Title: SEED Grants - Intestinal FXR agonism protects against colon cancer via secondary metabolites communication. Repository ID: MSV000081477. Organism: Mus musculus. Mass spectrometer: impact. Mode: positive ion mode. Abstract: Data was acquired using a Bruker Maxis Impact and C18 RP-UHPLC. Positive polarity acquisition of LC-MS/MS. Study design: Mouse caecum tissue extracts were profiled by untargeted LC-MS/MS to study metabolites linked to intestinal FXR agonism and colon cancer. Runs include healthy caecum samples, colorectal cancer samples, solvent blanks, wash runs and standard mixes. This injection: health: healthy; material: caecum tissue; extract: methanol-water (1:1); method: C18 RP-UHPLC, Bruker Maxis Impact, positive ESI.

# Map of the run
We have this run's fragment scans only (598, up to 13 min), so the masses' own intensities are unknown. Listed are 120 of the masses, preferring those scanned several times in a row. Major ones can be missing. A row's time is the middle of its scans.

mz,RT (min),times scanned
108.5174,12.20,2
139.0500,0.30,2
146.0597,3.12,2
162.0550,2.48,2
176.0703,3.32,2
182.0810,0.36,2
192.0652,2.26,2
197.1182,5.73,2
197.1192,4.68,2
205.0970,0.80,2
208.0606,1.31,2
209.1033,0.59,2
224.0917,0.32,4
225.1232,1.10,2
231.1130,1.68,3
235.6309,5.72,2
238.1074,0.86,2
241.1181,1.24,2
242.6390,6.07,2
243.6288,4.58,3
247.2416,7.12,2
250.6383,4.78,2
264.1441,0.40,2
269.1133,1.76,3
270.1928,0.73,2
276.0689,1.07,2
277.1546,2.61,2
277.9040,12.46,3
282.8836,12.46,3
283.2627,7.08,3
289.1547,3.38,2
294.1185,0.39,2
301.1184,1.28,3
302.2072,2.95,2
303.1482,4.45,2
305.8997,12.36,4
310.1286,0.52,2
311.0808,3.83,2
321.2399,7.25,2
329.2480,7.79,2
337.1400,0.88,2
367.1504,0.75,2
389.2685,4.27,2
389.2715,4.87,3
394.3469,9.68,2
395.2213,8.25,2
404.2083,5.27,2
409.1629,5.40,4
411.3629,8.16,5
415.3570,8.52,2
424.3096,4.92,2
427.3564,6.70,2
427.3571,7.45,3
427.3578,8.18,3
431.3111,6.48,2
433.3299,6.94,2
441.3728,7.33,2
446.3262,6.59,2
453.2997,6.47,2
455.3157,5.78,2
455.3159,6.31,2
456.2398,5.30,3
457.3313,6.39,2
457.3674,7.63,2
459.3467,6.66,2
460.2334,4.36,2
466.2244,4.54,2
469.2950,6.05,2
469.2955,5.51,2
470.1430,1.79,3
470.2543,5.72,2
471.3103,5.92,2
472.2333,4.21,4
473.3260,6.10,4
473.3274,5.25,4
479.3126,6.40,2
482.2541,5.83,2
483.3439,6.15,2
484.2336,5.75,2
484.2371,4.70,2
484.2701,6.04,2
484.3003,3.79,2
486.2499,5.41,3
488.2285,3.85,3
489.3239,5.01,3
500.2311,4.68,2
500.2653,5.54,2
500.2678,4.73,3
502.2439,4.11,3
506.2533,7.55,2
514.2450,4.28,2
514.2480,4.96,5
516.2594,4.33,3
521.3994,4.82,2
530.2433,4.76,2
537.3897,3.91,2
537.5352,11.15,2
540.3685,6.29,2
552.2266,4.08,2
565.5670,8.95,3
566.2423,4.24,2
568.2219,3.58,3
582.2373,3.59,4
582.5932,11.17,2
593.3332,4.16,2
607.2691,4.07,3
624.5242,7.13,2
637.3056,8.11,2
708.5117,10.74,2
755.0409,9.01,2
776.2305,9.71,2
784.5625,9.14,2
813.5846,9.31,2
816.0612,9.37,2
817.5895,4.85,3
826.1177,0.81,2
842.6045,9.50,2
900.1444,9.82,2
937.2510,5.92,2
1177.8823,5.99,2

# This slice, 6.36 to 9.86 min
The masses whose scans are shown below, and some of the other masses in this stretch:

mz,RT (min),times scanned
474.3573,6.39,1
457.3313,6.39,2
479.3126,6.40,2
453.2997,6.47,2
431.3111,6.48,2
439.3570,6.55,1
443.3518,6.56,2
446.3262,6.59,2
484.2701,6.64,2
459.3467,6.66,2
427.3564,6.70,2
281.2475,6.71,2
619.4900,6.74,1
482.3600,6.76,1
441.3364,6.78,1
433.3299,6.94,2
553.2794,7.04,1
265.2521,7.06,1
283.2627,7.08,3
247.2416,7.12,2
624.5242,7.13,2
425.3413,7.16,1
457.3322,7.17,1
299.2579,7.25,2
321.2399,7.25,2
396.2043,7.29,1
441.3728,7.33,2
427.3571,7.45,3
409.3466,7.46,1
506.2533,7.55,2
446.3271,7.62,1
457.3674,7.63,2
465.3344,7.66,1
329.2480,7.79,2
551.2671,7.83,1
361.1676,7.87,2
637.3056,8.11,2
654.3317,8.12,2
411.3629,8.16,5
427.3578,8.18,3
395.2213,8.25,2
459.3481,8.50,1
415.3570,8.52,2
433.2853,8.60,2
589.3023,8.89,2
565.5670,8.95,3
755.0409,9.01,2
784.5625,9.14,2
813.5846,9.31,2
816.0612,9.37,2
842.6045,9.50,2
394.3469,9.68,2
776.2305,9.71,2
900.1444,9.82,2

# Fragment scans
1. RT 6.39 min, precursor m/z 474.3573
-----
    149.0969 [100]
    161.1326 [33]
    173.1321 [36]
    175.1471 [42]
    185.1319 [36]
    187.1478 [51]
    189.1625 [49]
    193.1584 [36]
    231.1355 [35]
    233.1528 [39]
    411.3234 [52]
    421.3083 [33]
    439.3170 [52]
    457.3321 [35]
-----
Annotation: C29H48NO4+; most likely C29H44O4 as [M+NH4]+. No structure assigned.
Ranked candidates for C29H44O4 [M+NH4]+: CC(C)=CCCC1=C2C(CC3(C)C2CC(O)C2C4(C)CCC(O)C(C)C4CCC23C)OC1=O 0.06; 30-Norhederagenin, C=C1CCC2(C(=O)O)CCC3(C)C(=CCC4C5(C)CCC(O)C(C)(CO)C5CCC43C)C2C1 0.03; CC1CCCC2(C(=O)O)CCC3(C)C(=CCC4C5(C)CC(=O)C(O)C(C)(C)C5CCC43C)C12 0.03; other 0.88
Annotated peaks: 457.3321: C29H45O4+ (NH3 lost); 421.3083: C29H41O2+ (2 H2O + NH3 lost); 411.3234: C28H43O2+ (CH5NO2 lost); 233.1528: C15H21O2+; 193.1584: C13H21O+; 189.1625: C14H21+; 187.1478: C14H19+; 185.1319: C14H17+; 175.1471: C13H19+; 173.1321: C13H17+; 161.1326: C12H17+

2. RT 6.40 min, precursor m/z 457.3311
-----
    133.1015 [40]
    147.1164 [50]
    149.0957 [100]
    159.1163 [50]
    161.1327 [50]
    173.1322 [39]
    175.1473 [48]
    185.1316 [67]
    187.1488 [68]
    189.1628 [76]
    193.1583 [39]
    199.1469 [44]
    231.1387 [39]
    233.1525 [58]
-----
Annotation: Appears at about the same time as scan 1, and the two masses fit one molecule, C29H44O4, as [M+NH4]+ there and [M+H]+ here. So this ion is probably C29H45O4+.
Ranked candidates for C29H44O4 [M+H]+: 30-Norhederagenin, C=C1CCC2(C(=O)O)CCC3(C)C(=CCC4C5(C)CCC(O)C(C)(CO)C5CCC43C)C2C1 0.11; CC(C)=CCCC1=C2C(CC3(C)C2CC(O)C2C4(C)CCC(O)C(C)C4CCC23C)OC1=O 0.04; other 0.85
Annotated peaks: 233.1525: C15H21O2+; 231.1387: C15H19O2+; 199.1469: C15H19+; 193.1583: C13H21O+; 189.1628: C14H21+; 185.1316: C14H17+; 175.1473: C13H19+; 173.1322: C13H17+; 161.1327: C12H17+; 159.1163: C12H15+; 149.0957: C10H13O+; 147.1164: C11H15+; 133.1015: C10H13+

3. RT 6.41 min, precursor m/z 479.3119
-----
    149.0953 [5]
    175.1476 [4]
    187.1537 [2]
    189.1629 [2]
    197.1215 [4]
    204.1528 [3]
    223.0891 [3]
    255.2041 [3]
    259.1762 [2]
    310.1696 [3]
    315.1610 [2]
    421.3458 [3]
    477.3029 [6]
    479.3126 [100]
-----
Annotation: Elutes with scan 1, and together they fit one molecule, C29H44O4, as [M+NH4]+ there and [M+Na]+ here. So this ion is probably C29H44NaO4+.

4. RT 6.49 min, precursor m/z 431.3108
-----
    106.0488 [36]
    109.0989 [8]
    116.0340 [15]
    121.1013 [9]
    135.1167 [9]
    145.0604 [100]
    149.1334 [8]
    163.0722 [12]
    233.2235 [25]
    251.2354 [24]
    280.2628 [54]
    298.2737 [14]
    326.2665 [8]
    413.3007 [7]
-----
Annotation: Tentatively N-3-hydroxy-13-methyl-hexadecanoyl glycyl-serine, CC(C)CCCCCCCCCCCC(O)CC(=O)NCC(=O)NC(CO)C(=O)O or a related isomer (C22H42N2O6, [M+H]+). Likely class: Carboxylic acids and derivatives.
Annotated peaks: 413.3007: C22H41N2O5+ (H2O lost); 298.2737: C18H36NO2+; 280.2628: C18H34NO+; 251.2354: C17H31O+; 145.0604: C5H9N2O3+; 135.1167: C10H15+; 121.1013: C9H13+; 116.0340: C4H6NO3+; 106.0488: C3H8NO3+

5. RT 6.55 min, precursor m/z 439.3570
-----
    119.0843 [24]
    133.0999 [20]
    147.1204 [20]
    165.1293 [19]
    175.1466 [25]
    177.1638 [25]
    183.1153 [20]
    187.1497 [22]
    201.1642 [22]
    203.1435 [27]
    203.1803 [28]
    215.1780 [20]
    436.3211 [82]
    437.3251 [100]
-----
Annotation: Composition C30H47O2+; not identified further.

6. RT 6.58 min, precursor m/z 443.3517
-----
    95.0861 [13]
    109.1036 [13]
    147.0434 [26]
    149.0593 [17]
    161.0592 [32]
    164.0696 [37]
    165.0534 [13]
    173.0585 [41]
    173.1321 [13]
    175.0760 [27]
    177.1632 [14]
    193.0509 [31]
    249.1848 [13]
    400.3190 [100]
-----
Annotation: Composition C29H47O3+; not identified further. A better scan would help confirm this.
Annotated peaks: 249.1848: C16H25O2+; 177.1632: C13H21+; 175.0760: C11H11O2+; 173.1321: C13H17+; 173.0585: C11H9O2+; 165.0534: C9H9O3+; 161.0592: C10H9O2+; 149.0593: C9H9O2+; 147.0434: C9H7O2+; 95.0861: C7H11+

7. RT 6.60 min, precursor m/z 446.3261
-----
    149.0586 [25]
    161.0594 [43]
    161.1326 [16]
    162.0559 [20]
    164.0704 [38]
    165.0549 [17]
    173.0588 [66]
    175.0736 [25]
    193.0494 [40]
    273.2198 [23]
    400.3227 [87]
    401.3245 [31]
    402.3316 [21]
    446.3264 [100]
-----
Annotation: Composition C27H44NO4+; not identified further.
Annotated peaks: 446.3264: C27H44NO4+ precursor; 273.2198: C19H29O+; 193.0494: C10H9O4+; 173.0588: C11H9O2+; 165.0549: C9H9O3+; 164.0704: C9H10NO2+; 161.1326: C12H17+; 161.0594: C10H9O2+; 149.0586: C9H9O2+

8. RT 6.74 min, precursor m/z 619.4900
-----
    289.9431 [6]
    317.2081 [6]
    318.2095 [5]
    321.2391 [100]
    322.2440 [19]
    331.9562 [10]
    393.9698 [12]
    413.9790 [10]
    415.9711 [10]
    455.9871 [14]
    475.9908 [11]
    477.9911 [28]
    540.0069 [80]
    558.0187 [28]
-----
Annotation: Composition C36H68NaO6+; not identified further. Much of the strong signal is not assigned to this ion.

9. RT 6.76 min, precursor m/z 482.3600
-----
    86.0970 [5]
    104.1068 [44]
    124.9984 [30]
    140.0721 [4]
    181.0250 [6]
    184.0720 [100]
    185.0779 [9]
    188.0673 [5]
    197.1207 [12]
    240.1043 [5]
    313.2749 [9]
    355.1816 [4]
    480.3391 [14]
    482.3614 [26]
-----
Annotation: Composition C24H53NO6P+; not identified further.

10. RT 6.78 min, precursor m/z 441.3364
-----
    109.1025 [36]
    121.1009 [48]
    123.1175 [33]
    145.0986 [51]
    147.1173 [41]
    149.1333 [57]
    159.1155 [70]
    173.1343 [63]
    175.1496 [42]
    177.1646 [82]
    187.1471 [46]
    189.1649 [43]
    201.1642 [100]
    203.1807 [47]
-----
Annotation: Composition C29H45O3+; not identified further. A better scan would help confirm this.

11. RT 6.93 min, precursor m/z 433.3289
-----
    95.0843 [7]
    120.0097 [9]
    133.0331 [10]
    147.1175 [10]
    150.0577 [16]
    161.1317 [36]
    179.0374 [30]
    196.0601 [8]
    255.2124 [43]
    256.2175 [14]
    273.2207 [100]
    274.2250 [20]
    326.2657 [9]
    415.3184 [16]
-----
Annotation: C27H45O4+; most likely C27H44O4 as [M+H]+. No structure assigned. A better scan would help confirm this.
Ranked candidates for C27H44O4 [M+H]+: Barbourgenin, CC1C2C(CC3C4CCC5CC(O)CCC5(C)C4CCC32C)OC12CCC(CO)CO2 0.05; CC1COC(C2(O)OC3CC4C5CCC6CC(O)CCC6(C)C5CCC4(C)C3C2C)C1 0.04; CC1COC2(OC3CC4C5CCC6CC(O)CCC6(C)C5CCC4(C)C3C2C)C(O)C1 0.04; other 0.87
Annotated peaks: 415.3184: C27H43O3+ (H2O lost); 273.2207: C19H29O+; 161.1317: C12H17+; 147.1175: C11H15+

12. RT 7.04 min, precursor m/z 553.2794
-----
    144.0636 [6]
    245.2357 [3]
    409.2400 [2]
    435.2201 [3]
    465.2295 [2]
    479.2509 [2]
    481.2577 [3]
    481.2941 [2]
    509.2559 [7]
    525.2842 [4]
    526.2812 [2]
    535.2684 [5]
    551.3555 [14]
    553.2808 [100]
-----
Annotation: Neutral losses: H2O to 535.2684, CO to 525.2842.

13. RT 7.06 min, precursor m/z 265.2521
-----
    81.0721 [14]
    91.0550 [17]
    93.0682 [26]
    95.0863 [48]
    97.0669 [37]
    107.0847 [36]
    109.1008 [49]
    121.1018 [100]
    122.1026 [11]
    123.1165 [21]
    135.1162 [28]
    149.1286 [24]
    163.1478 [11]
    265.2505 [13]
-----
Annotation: Composition C18H33O+; not identified further. A better scan would help confirm this.
Annotated peaks: 265.2505: C18H33O+ precursor; 163.1478: C12H19+; 135.1162: C10H15+; 123.1165: C9H15+; 121.1018: C9H13+; 109.1008: C8H13+; 107.0847: C8H11+; 95.0863: C7H11+; 91.0550: C7H7+

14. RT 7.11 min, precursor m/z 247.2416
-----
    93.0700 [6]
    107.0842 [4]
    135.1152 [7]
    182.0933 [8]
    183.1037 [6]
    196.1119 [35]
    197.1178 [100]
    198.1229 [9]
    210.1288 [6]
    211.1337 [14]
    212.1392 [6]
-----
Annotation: Ion formula probably C18H31+. This ion alone may not settle the call. Much of the strong signal is not assigned to this ion.

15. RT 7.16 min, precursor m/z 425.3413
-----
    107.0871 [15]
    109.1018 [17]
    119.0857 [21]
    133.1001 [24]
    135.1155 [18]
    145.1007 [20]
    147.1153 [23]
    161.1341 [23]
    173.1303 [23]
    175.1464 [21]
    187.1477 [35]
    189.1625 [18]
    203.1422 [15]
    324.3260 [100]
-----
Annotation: Ion formula probably C29H45O2+.

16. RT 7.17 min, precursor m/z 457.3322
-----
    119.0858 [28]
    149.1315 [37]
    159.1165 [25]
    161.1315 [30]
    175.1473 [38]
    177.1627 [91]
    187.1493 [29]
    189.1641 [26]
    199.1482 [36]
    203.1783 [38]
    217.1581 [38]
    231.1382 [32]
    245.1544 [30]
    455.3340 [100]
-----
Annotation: Ion formula probably C29H45O4+.
Ranked candidates for C29H44O4 [M+H]+: CC12CCC(C(=O)O)CC1C1=CC(=O)C3C4(C)CCC(O)C(C)(C)C4CCC3(C)C1(C)CC2 0.26; CC(C)=CCCC1=C2C(CC3(C)C2CC(O)C2C4(C)CCC(O)C(C)C4CCC23C)OC1=O 0.11; 30-Norhederagenin, C=C1CCC2(C(=O)O)CCC3(C)C(=CCC4C5(C)CCC(O)C(C)(CO)C5CCC43C)C2C1 0.05; COC(=O)C1CCC2(C)CCC3C(=CC(=O)C4C3(C)CCC3C(C)(C)C(O)CCC34C)C2C1 0.03; other 0.55
Annotated peaks: 245.1544: C16H21O2+; 231.1382: C15H19O2+; 217.1581: C15H21O+; 203.1783: C15H23+; 199.1482: C15H19+; 189.1641: C14H21+; 177.1627: C13H21+; 175.1473: C13H19+; 161.1315: C12H17+; 159.1165: C12H15+; 149.1315: C11H17+; 119.0858: C9H11+

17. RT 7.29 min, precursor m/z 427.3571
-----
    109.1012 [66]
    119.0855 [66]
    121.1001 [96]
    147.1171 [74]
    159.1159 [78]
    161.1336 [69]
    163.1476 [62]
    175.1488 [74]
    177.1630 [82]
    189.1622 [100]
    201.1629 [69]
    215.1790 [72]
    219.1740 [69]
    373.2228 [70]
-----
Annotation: Composition C29H47O2+; not identified further.
Annotated peaks: 219.1740: C15H23O+; 215.1790: C16H23+; 201.1629: C15H21+; 177.1630: C13H21+; 163.1476: C12H19+; 159.1159: C12H15+; 147.1171: C11H15+; 121.1001: C9H13+; 119.0855: C9H11+; 109.1012: C8H13+

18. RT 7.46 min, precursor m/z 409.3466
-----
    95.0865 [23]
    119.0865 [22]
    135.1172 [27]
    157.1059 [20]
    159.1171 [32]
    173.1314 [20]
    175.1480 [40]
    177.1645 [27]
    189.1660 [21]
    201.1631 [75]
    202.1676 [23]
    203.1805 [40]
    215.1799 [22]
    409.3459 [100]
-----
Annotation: Composition C29H45O+; not identified further. A better scan would help confirm this.

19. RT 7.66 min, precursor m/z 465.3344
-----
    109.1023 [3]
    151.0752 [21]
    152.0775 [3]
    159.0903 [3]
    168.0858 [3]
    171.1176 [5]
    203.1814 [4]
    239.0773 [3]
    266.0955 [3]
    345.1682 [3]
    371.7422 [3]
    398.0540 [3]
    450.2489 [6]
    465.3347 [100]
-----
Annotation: Composition C29H46NaO3+; not identified further. This ion alone may not settle the call.

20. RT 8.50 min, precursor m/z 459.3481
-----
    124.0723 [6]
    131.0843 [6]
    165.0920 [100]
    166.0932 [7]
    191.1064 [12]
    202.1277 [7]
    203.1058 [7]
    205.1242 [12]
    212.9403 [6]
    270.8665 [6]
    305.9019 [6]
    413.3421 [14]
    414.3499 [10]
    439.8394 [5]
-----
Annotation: Ion formula probably C29H47O4+.

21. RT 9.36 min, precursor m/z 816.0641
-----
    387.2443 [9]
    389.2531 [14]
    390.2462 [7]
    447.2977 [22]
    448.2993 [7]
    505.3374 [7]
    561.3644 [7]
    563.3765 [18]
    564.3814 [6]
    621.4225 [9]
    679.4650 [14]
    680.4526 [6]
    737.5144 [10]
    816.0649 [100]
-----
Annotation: Unassigned.

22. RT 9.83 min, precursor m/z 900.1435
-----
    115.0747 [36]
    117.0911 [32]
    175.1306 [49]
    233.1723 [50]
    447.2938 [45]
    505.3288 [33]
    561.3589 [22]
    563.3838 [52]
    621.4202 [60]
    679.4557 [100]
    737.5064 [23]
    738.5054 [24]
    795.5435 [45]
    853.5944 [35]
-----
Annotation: By mass alone: 117.0911 C6H13O2+.

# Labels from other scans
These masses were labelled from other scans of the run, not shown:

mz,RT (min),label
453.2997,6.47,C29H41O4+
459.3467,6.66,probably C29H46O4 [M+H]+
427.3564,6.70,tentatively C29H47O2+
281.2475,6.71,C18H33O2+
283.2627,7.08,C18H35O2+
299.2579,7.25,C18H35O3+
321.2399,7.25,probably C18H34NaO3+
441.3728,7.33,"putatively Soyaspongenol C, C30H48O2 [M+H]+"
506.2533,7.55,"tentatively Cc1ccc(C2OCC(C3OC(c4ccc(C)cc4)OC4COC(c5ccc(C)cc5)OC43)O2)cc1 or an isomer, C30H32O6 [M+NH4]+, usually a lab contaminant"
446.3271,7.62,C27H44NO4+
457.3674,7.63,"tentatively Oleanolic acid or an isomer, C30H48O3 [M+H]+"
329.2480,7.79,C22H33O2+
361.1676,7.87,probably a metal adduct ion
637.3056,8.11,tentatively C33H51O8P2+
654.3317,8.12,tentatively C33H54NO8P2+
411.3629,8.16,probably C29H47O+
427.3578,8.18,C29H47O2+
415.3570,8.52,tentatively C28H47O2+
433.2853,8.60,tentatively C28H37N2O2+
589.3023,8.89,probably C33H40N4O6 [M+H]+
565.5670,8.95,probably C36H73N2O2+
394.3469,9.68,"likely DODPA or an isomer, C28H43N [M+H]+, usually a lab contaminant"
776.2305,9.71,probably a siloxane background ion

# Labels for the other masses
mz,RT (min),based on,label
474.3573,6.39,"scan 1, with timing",probably [M+NH4]+ of the molecule that gives 457.3313 (C29H44O4)
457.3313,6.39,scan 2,probably C29H44O4 [M+H]+
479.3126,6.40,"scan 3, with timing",probably [M+Na]+ of the molecule that gives 457.3313 (C29H44O4)
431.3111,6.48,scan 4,"tentatively N-3-hydroxy-13-methyl-hexadecanoyl glycyl-serine or an isomer, C22H42N2O6 [M+H]+"
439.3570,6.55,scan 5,probably C30H47O2+
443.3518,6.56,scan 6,probably C29H47O3+
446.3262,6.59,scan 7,C27H44NO4+
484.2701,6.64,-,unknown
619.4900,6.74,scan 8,probably C36H68NaO6+ (the spectrum may be mixed)
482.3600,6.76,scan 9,probably C24H53NO6P+
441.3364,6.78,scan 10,probably C29H45O3+
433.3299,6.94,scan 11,probably C27H44O4 [M+H]+
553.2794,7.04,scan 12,unknown
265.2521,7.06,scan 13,probably C18H33O+
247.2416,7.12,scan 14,tentatively C18H31+ (the spectrum may be mixed)
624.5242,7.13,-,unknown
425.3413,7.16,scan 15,tentatively C29H45O2+
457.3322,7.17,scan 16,tentatively C29H45O4+
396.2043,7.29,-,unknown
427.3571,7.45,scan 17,C29H47O2+
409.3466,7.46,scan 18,probably C29H45O+
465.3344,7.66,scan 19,probably C29H46NaO3+
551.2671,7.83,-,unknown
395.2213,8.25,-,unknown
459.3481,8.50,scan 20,tentatively C29H47O4+
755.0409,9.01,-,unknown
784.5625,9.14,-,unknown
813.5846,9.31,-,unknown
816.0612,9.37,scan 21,unknown
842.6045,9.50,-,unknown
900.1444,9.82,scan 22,unknown

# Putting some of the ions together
- At 6.39 min, 3 masses probably come from one molecule, C29H44O4: 457.3313 [M+H]+, 479.3126 [M+Na]+ and 474.3573 [M+NH4]+.